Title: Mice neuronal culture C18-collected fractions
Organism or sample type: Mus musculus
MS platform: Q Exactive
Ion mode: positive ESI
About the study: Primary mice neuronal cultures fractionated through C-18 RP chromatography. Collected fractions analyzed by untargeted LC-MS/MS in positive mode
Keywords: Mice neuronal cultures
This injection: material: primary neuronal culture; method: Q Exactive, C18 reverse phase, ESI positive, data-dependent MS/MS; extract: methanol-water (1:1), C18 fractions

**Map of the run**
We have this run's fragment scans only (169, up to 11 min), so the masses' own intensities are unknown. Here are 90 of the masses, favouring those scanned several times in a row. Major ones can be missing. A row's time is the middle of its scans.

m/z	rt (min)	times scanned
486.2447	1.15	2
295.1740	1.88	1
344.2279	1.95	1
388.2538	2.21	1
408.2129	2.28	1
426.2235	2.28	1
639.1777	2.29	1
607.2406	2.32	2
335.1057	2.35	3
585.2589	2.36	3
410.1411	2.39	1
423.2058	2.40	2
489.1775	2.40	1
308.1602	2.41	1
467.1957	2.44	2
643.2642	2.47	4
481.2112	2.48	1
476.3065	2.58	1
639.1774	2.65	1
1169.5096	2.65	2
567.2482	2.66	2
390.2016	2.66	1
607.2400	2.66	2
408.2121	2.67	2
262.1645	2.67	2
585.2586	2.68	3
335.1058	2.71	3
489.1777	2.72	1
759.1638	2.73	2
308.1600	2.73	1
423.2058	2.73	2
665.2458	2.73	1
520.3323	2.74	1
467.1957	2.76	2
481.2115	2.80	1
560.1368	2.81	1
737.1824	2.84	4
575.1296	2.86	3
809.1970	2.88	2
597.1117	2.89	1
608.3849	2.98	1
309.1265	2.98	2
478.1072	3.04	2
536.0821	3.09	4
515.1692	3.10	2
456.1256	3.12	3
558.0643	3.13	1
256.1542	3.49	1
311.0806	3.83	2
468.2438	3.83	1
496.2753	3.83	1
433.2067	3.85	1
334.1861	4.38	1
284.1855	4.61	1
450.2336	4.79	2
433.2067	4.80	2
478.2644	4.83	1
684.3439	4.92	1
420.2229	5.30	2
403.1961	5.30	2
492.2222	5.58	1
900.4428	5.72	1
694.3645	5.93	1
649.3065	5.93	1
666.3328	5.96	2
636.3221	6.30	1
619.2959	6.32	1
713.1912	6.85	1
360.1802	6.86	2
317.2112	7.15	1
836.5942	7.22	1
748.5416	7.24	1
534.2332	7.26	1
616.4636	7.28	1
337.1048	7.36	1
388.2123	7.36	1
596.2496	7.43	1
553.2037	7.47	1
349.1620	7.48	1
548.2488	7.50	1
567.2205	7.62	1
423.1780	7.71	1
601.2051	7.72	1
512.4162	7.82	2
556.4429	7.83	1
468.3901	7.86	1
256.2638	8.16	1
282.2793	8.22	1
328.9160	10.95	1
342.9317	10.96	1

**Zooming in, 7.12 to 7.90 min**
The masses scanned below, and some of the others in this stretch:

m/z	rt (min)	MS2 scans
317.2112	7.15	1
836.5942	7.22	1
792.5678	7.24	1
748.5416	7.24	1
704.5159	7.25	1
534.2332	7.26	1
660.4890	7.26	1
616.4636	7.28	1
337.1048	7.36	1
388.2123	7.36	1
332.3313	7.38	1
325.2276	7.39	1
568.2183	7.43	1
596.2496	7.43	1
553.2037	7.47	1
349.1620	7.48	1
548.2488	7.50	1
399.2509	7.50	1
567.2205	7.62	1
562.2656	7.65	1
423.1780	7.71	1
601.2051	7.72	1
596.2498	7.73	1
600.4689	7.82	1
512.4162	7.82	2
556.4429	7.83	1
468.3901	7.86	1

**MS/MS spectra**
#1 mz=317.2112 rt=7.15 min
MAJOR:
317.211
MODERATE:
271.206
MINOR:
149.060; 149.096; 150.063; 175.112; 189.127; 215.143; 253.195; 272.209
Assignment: Ion formula C20H29O3+; adduct and structure open. Likely class: Prenol lipids.
Annotated peaks: 317.211 = C20H29O3+ (precursor); 271.206 = C19H27O+ (CH2O2 lost); 253.195 = C19H25+ (CH2O2 + H2O lost); 215.143 = C15H19O+ (C5H10O2 lost); 189.127 = C13H17O+ (C7H12O2 lost); 175.112 = C12H15O+ (C8H14O2 lost); 149.096 = C10H13O+ (C10H16O2 lost); 149.060 = C9H9O2+ (C11H20O lost)

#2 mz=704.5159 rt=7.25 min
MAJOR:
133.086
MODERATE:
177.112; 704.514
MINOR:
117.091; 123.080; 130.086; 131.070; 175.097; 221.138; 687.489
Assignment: Tentatively CCCCCCCCCCOCCOCCOCCOCCOCCOCCOCCOCCOCCOCCOCCOCCO or a related isomer (C34H70O13, [M+NH4]+). Likely class: Organooxygen compounds.
Annotated peaks: 704.514 = C34H74NO13+ (precursor); 687.489 = C34H71O13+ (NH3 lost); 221.138 = C10H21O5+; 177.112 = C8H17O4+; 175.097 = C8H15O4+; 133.086 = C6H13O3+; 131.070 = C6H11O3+; 123.080 = C8H11O+; 117.091 = C6H13O2+

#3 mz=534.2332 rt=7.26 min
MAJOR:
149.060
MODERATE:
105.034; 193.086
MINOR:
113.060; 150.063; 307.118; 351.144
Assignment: Ion C27H36NO10+, likely [M+NH4]+ of C27H32O10; structure open. Likely class: Benzene and substituted derivatives.
Candidates for C27H32O10 [M+NH4]+, with the chance of each: O=C(CCCC(=O)OCCOCCOC(=O)c1ccccc1)OCCOCCOC(=O)c1ccccc1 (in silico) (20%); other (80%)
Annotated peaks: 193.086 = C11H13O3+; 149.060 = C9H9O2+; 113.060 = C6H9O2+; 105.034 = C7H5O+

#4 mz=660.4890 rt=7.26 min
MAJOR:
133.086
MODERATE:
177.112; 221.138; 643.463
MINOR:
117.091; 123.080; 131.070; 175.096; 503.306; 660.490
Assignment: Tentatively CCCCCCCCCCOCCOCCOCCOCCOCCOCCOCCOCCOCCOCCOCCO or a related isomer (C32H66O12, [M+NH4]+). Likely class: Organooxygen compounds.
Annotated peaks: 660.490 = C32H70NO12+ (precursor); 643.463 = C32H67O12+ (NH3 lost); 503.306 = C22H47O12+ (C10H23N lost); 221.138 = C10H21O5+; 177.112 = C8H17O4+; 175.096 = C8H15O4+; 133.086 = C6H13O3+; 131.070 = C6H11O3+; 123.080 = C8H11O+; 117.091 = C6H13O2+

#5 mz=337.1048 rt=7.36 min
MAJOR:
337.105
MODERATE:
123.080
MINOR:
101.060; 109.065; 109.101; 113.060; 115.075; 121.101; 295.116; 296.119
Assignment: Low-mass fragments fit 123.080 C8H11O+, 121.101 C9H13+, 115.075 C6H11O2+, 113.060 C6H9O2+, 109.101 C8H13+, 109.065 C7H9O+, 101.060 C5H9O2+. Ranked ion formulas (unconfirmed): C13H22O8P+ 0.28.

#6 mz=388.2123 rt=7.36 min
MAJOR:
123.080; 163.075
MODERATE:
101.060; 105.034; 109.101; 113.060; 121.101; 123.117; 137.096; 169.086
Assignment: Ranked ion formulas (unconfirmed): C22H30NO5+ 0.54. Under C22H30NO5+: assigned ions: 169.086 C9H13O3+, 163.075 C10H11O2+, 137.096 C9H13O+, 123.117 C9H15+, 123.080 C8H11O+, 121.101 C9H13+, 113.060 C6H9O2+, 109.101 C8H13+, 105.034 C7H5O+, 101.060 C5H9O2+.

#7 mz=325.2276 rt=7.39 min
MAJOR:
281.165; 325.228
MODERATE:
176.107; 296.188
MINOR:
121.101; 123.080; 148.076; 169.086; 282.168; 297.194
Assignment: Ion formula C21H29N2O+; adduct and structure open.
Annotated peaks: 325.228 = C21H29N2O+ (precursor); 296.188 = C19H24N2O+•; 281.165 = C18H21N2O+ (C3H8 lost); 176.107 = C11H14NO+ (C10H15N lost); 148.076 = C9H10NO+ (C12H19N lost); 121.101 = C9H13+

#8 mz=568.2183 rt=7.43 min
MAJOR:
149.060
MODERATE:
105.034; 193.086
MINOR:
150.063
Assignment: Ion C30H34NO10+, likely [M+NH4]+ of C30H30O10; structure open.
Candidates for C30H30O10 [M+NH4]+, with the chance of each: O=C(OCCOCCOC(=O)c1ccccc1C(=O)OCCOCCOC(=O)c1ccccc1)c1ccccc1 (in silico) (19%); other (81%)
Annotated peaks: 193.086 = C11H13O3+; 149.060 = C9H9O2+; 105.034 = C7H5O+

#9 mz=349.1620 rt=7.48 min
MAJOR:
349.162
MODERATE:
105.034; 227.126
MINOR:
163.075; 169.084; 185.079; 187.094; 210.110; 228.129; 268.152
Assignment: Ion C17H26NaO6+, likely [M+Na]+ of C17H26O6; structure open.
Candidates for C17H26O6 [M+Na]+, with the chance of each: COCCOCCOCCOC(C)COC(=O)c1ccccc1 (in silico) (11%); other (89%)
Annotated peaks: 349.162 = C17H26NaO6+ (precursor); 227.126 = C10H20NaO4+ (C7H6O2 lost); 187.094 = C7H16NaO4+ (C10H10O2 lost); 185.079 = C7H14NaO4+ (C10H12O2 lost); 169.084 = C7H14NaO3+ (C10H12O3 lost); 163.075 = C10H11O2+ (C7H15NaO4 lost); 105.034 = C7H5O+

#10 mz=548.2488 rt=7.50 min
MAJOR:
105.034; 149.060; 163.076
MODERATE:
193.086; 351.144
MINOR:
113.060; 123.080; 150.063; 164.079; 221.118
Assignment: Ion C28H38NO10+, likely [M+NH4]+ of C28H34O10; structure open. Likely class: Benzene and substituted derivatives.
Annotated peaks: 351.144 = C18H23O7+ (C10H15NO3 lost); 193.086 = C11H13O3+; 163.076 = C10H11O2+; 149.060 = C9H9O2+; 113.060 = C6H9O2+; 105.034 = C7H5O+

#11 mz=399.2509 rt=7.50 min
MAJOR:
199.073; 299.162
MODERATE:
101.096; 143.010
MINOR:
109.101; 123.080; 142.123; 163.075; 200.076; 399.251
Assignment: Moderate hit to Tri(butoxyethyl)phosphate, CCCCOCCOP(=O)(OCCOCCCC)OCCOCCCC; C18H39O7P as [M+H]+. The formula is firmer than the structure.
Annotated peaks: 399.251 = C18H40O7P+ (precursor); 299.162 = C12H28O6P+ (C6H12O lost); 199.073 = C6H16O5P+; 143.010 = C2H8O5P+; 101.096 = C6H13O+

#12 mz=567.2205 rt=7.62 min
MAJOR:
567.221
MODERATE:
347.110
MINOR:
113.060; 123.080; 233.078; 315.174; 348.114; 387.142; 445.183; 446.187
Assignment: Ion C29H36NaO10+, likely [M+Na]+ of C29H36O10; structure open. Likely class: Benzene and substituted derivatives. This ion alone may not settle the call.
Annotated peaks: 567.221 = C29H36NaO10+ (precursor); 445.183 = C22H30NaO8+ (C7H6O2 lost); 347.110 = C16H20NaO7+; 315.174 = C23H23O+; 233.078 = C11H14NaO4+; 123.080 = C8H11O+; 113.060 = C6H9O2+

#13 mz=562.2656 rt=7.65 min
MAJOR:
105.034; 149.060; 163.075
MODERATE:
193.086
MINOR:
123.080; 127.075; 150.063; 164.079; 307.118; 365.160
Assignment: Appears at about the same time as scan 12, and together they fit one molecule, C29H36O10, as [M+Na]+ there and [M+NH4]+ here. So this ion is probably C29H40NO10+.
Annotated peaks: 365.160 = C19H25O7+ (C10H15NO3 lost); 193.086 = C11H13O3+; 163.075 = C10H11O2+; 149.060 = C9H9O2+; 127.075 = C7H11O2+; 105.034 = C7H5O+

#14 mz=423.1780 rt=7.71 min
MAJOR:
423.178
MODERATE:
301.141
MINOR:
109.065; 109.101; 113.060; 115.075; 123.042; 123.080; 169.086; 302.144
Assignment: Tentative composition C23H28NaO6+.
Annotated peaks: 423.178 = C23H28NaO6+ (precursor); 301.141 = C16H22NaO4+ (C7H6O2 lost); 169.086 = C9H13O3+; 123.080 = C8H11O+; 123.042 = C5H8NaO2+; 115.075 = C6H11O2+; 113.060 = C6H9O2+; 109.101 = C8H13+; 109.065 = C7H9O+

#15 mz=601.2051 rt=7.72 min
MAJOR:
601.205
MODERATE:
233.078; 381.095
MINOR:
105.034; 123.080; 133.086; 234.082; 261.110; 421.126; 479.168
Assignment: Ion C32H34NaO10+, likely [M+Na]+ of C32H34O10; structure open. This ion alone may not settle the call.
Annotated peaks: 601.205 = C32H34NaO10+ (precursor); 421.126 = C22H22NaO7+ (C10H12O3 lost); 381.095 = C19H18NaO7+; 261.110 = C13H18NaO4+; 233.078 = C11H14NaO4+; 133.086 = C6H13O3+; 105.034 = C7H5O+

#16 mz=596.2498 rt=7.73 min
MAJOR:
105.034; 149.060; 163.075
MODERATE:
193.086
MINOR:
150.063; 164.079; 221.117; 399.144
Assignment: Elutes with scan 15, and the two masses fit one molecule, C32H34O10, as [M+Na]+ there and [M+NH4]+ here. The ion is then C32H38NO10+.
Annotated peaks: 193.086 = C11H13O3+; 163.075 = C10H11O2+; 149.060 = C9H9O2+; 105.034 = C7H5O+

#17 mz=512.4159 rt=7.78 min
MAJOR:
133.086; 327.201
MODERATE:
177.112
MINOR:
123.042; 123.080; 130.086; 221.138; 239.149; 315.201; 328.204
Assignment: Ion C26H58NO8+, likely [M+NH4]+ of C26H54O8; structure open. Likely class: Organooxygen compounds.
Candidates for C26H54O8 [M+NH4]+, with the chance of each: Dodecylheptaglycol, CCCCCCCCCCCCOCCOCCOCCOCCOCCOCCOCCO (38%); CCCCCCCCCCC(C)OCCOCCOCCOCCOCCOCCOCCO (in silico) (4%); CCCCCCCC(CCCC)OCCOCCOCCOCCOCCOCCOCCO (4%); other (54%)
Annotated peaks: 327.201 = C14H31O8+ (C12H27N lost); 239.149 = C10H23O6+; 221.138 = C10H21O5+; 177.112 = C8H17O4+; 133.086 = C6H13O3+; 123.080 = C8H11O+

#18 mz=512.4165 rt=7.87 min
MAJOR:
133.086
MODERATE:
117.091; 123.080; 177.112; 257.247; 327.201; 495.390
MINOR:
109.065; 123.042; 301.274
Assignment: Tentatively Dodecylheptaglycol, CCCCCCCCCCCCOCCOCCOCCOCCOCCOCCOCCO or a related isomer (C26H54O8, [M+NH4]+). Likely class: Organooxygen compounds.
Annotated peaks: 495.390 = C26H55O8+ (NH3 lost); 327.201 = C14H31O8+ (C12H27N lost); 257.247 = C16H33O2+; 177.112 = C8H17O4+; 133.086 = C6H13O3+; 123.080 = C8H11O+; 117.091 = C6H13O2+; 109.065 = C7H9O+

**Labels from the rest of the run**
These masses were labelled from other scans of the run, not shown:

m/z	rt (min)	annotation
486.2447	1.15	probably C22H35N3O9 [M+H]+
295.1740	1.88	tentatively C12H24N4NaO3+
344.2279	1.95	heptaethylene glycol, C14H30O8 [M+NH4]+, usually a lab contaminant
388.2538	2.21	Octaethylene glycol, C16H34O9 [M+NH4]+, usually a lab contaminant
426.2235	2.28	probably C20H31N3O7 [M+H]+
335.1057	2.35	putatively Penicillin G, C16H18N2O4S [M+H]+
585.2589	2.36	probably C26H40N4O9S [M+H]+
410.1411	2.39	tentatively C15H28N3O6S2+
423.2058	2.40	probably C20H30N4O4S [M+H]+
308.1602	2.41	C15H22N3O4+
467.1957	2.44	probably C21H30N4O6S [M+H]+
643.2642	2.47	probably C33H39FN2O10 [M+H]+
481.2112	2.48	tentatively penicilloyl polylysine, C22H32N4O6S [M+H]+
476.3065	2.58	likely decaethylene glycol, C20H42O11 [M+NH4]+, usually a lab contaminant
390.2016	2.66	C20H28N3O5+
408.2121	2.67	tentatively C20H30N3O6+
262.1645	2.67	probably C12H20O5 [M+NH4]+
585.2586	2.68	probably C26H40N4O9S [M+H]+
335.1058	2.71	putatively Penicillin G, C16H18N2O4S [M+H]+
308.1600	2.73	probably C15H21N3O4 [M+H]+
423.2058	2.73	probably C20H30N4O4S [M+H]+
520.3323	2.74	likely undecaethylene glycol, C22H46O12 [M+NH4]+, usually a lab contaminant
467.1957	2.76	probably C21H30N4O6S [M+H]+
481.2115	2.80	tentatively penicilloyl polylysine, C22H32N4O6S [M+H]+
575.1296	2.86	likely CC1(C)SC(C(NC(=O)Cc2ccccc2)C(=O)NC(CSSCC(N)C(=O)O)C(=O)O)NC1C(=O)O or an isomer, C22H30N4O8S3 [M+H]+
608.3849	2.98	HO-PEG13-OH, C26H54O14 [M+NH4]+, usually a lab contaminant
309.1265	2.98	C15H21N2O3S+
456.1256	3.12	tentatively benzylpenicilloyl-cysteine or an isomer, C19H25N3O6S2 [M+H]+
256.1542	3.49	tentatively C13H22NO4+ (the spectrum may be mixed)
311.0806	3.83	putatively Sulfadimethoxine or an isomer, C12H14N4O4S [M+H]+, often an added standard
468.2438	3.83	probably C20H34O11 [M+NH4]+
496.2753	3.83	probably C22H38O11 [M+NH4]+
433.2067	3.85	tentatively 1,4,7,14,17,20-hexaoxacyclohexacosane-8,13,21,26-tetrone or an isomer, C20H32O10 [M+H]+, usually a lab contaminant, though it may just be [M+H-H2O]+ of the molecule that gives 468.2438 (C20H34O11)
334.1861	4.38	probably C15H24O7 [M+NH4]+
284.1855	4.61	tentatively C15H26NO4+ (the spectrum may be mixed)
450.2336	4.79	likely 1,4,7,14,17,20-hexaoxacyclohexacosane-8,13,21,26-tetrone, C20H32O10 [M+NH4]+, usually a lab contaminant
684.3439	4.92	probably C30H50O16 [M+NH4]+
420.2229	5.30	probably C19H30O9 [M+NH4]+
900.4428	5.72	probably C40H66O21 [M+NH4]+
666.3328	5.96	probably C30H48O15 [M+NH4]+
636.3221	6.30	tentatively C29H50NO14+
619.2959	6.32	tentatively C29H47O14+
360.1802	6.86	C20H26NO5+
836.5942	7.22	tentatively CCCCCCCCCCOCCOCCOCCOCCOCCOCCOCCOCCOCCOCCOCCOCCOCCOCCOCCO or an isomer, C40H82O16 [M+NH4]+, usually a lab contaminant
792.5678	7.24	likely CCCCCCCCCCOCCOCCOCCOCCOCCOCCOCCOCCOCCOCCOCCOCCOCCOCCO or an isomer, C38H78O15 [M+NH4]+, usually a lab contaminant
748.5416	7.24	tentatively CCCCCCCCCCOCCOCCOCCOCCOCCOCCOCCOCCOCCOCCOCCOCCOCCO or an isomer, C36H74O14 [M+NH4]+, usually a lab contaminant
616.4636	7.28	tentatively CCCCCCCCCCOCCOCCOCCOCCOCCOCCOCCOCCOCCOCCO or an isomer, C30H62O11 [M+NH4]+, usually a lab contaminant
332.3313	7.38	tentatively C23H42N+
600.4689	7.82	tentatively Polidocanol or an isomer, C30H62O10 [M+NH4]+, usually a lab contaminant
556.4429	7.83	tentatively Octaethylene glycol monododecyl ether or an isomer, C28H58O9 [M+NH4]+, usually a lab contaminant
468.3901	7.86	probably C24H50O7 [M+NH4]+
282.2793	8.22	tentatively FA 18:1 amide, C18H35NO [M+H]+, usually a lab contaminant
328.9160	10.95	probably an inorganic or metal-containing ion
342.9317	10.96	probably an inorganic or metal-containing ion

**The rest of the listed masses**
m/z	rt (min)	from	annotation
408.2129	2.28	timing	probably [M+H-H2O]+ of the molecule that gives 426.2235 (C20H31N3O7)
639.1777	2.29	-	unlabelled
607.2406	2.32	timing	probably [M+Na]+ of the molecule that gives 585.2589 (C26H40N4O9S)
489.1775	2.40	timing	probably [M+Na]+ of the molecule that gives 467.1957 (C21H30N4O6S)
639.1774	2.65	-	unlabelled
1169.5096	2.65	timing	probably [2M+H]+ of the molecule that gives 585.2586 (C26H40N4O9S)
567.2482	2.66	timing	probably [M+H-H2O]+ of the molecule that gives 585.2586 (C26H40N4O9S)
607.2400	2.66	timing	probably [M+Na]+ of the molecule that gives 585.2586 (C26H40N4O9S)
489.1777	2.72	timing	probably [M+Na]+ of the molecule that gives 467.1957 (C21H30N4O6S)
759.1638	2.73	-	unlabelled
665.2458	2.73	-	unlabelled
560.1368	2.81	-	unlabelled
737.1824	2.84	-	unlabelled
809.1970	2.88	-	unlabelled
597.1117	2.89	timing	probably [M+Na]+ of the molecule that gives 575.1296 (C22H30N4O8S3)
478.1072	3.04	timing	probably [M+Na]+ of the molecule that gives 456.1256 (tentatively benzylpenicilloyl-cysteine or an isomer)
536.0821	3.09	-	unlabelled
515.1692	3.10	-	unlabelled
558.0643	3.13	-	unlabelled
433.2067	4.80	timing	probably [M+H]+ of the molecule that gives 450.2336 (C20H32O10), usually a lab contaminant
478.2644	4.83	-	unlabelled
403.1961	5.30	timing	probably [M+H]+ of the molecule that gives 420.2229 (C19H30O9)
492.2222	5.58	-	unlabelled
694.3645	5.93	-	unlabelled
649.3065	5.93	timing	probably [M+H]+ of the molecule that gives 666.3328 (C30H48O15)
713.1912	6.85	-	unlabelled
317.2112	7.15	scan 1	C20H29O3+
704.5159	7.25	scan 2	tentatively CCCCCCCCCCOCCOCCOCCOCCOCCOCCOCCOCCOCCOCCOCCOCCO or an isomer, C34H70O13 [M+NH4]+, usually a lab contaminant
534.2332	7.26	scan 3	probably C27H32O10 [M+NH4]+
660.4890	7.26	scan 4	tentatively CCCCCCCCCCOCCOCCOCCOCCOCCOCCOCCOCCOCCOCCOCCO or an isomer, C32H66O12 [M+NH4]+, usually a lab contaminant
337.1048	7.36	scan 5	unlabelled
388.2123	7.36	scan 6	unlabelled
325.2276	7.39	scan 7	C21H29N2O+
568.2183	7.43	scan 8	probably C30H30O10 [M+NH4]+
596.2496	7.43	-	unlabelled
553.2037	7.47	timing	probably [M+Na]+ of the molecule that gives 548.2488 (C28H34O10)
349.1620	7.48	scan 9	probably C17H26O6 [M+Na]+
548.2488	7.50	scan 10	probably C28H34O10 [M+NH4]+
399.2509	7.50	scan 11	tentatively Tri(butoxyethyl)phosphate or an isomer, C18H39O7P [M+H]+, usually a lab contaminant
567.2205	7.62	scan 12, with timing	probably [M+Na]+ of the molecule that gives 562.2656 (C29H36O10)
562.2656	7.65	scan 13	probably C29H36O10 [M+NH4]+
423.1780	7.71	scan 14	tentatively C23H28NaO6+
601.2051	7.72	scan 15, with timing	probably [M+Na]+ of the molecule that gives 596.2498 (C32H34O10)
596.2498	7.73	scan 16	probably C32H34O10 [M+NH4]+
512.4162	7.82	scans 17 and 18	tentatively Dodecylheptaglycol or an isomer, C26H54O8 [M+NH4]+, usually a lab contaminant
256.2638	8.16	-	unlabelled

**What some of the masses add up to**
- At 2.28 min, 2 masses probably come from one molecule, C20H31N3O7: 426.2235 [M+H]+ and 408.2129 [M+H-H2O]+.
- At 2.36 min, 2 masses probably come from one molecule, C26H40N4O9S: 585.2589 [M+H]+ and 607.2406 [M+Na]+.
- At 2.44 min, 2 masses probably come from one molecule, C21H30N4O6S: 467.1957 [M+H]+ and 489.1775 [M+Na]+.
- At 2.68 min, 4 masses probably come from one molecule, C26H40N4O9S: 585.2586 [M+H]+, 607.2400 [M+Na]+, 567.2482 [M+H-H2O]+ and 1169.5096 [2M+H]+.
- At 2.76 min, 2 masses probably come from one molecule, C21H30N4O6S: 467.1957 [M+H]+ and 489.1777 [M+Na]+.
- At 2.86 min, 2 masses probably come from one molecule, likely CC1(C)SC(C(NC(=O)Cc2ccccc2)C(=O)NC(CSSCC(N)C(=O)O)C(=O)O)NC1C(=O)O or an isomer (C22H30N4O8S3): 575.1296 [M+H]+ and 597.1117 [M+Na]+.
- At 3.12 min, 2 masses probably come from one molecule, tentatively benzylpenicilloyl-cysteine or an isomer (C19H25N3O6S2): 456.1256 [M+H]+ and 478.1072 [M+Na]+.
- At 4.79 min, 2 masses probably come from one molecule, likely 1,4,7,14,17,20-hexaoxacyclohexacosane-8,13,21,26-tetrone (C20H32O10), usually a lab contaminant: 450.2336 [M+NH4]+ and 433.2067 [M+H]+.
- At 5.30 min, 2 masses probably come from one molecule, C19H30O9: 420.2229 [M+NH4]+ and 403.1961 [M+H]+.
- At 5.96 min, 2 masses probably come from one molecule, C30H48O15: 666.3328 [M+NH4]+ and 649.3065 [M+H]+.
- At 7.50 min, 2 masses probably come from one molecule, C28H34O10: 548.2488 [M+NH4]+ and 553.2037 [M+Na]+.
- At 7.65 min, 2 masses probably come from one molecule, C29H36O10: 562.2656 [M+NH4]+ and 567.2205 [M+Na]+.
- At 7.73 min, 2 masses probably come from one molecule, C32H34O10: 596.2498 [M+NH4]+ and 601.2051 [M+Na]+.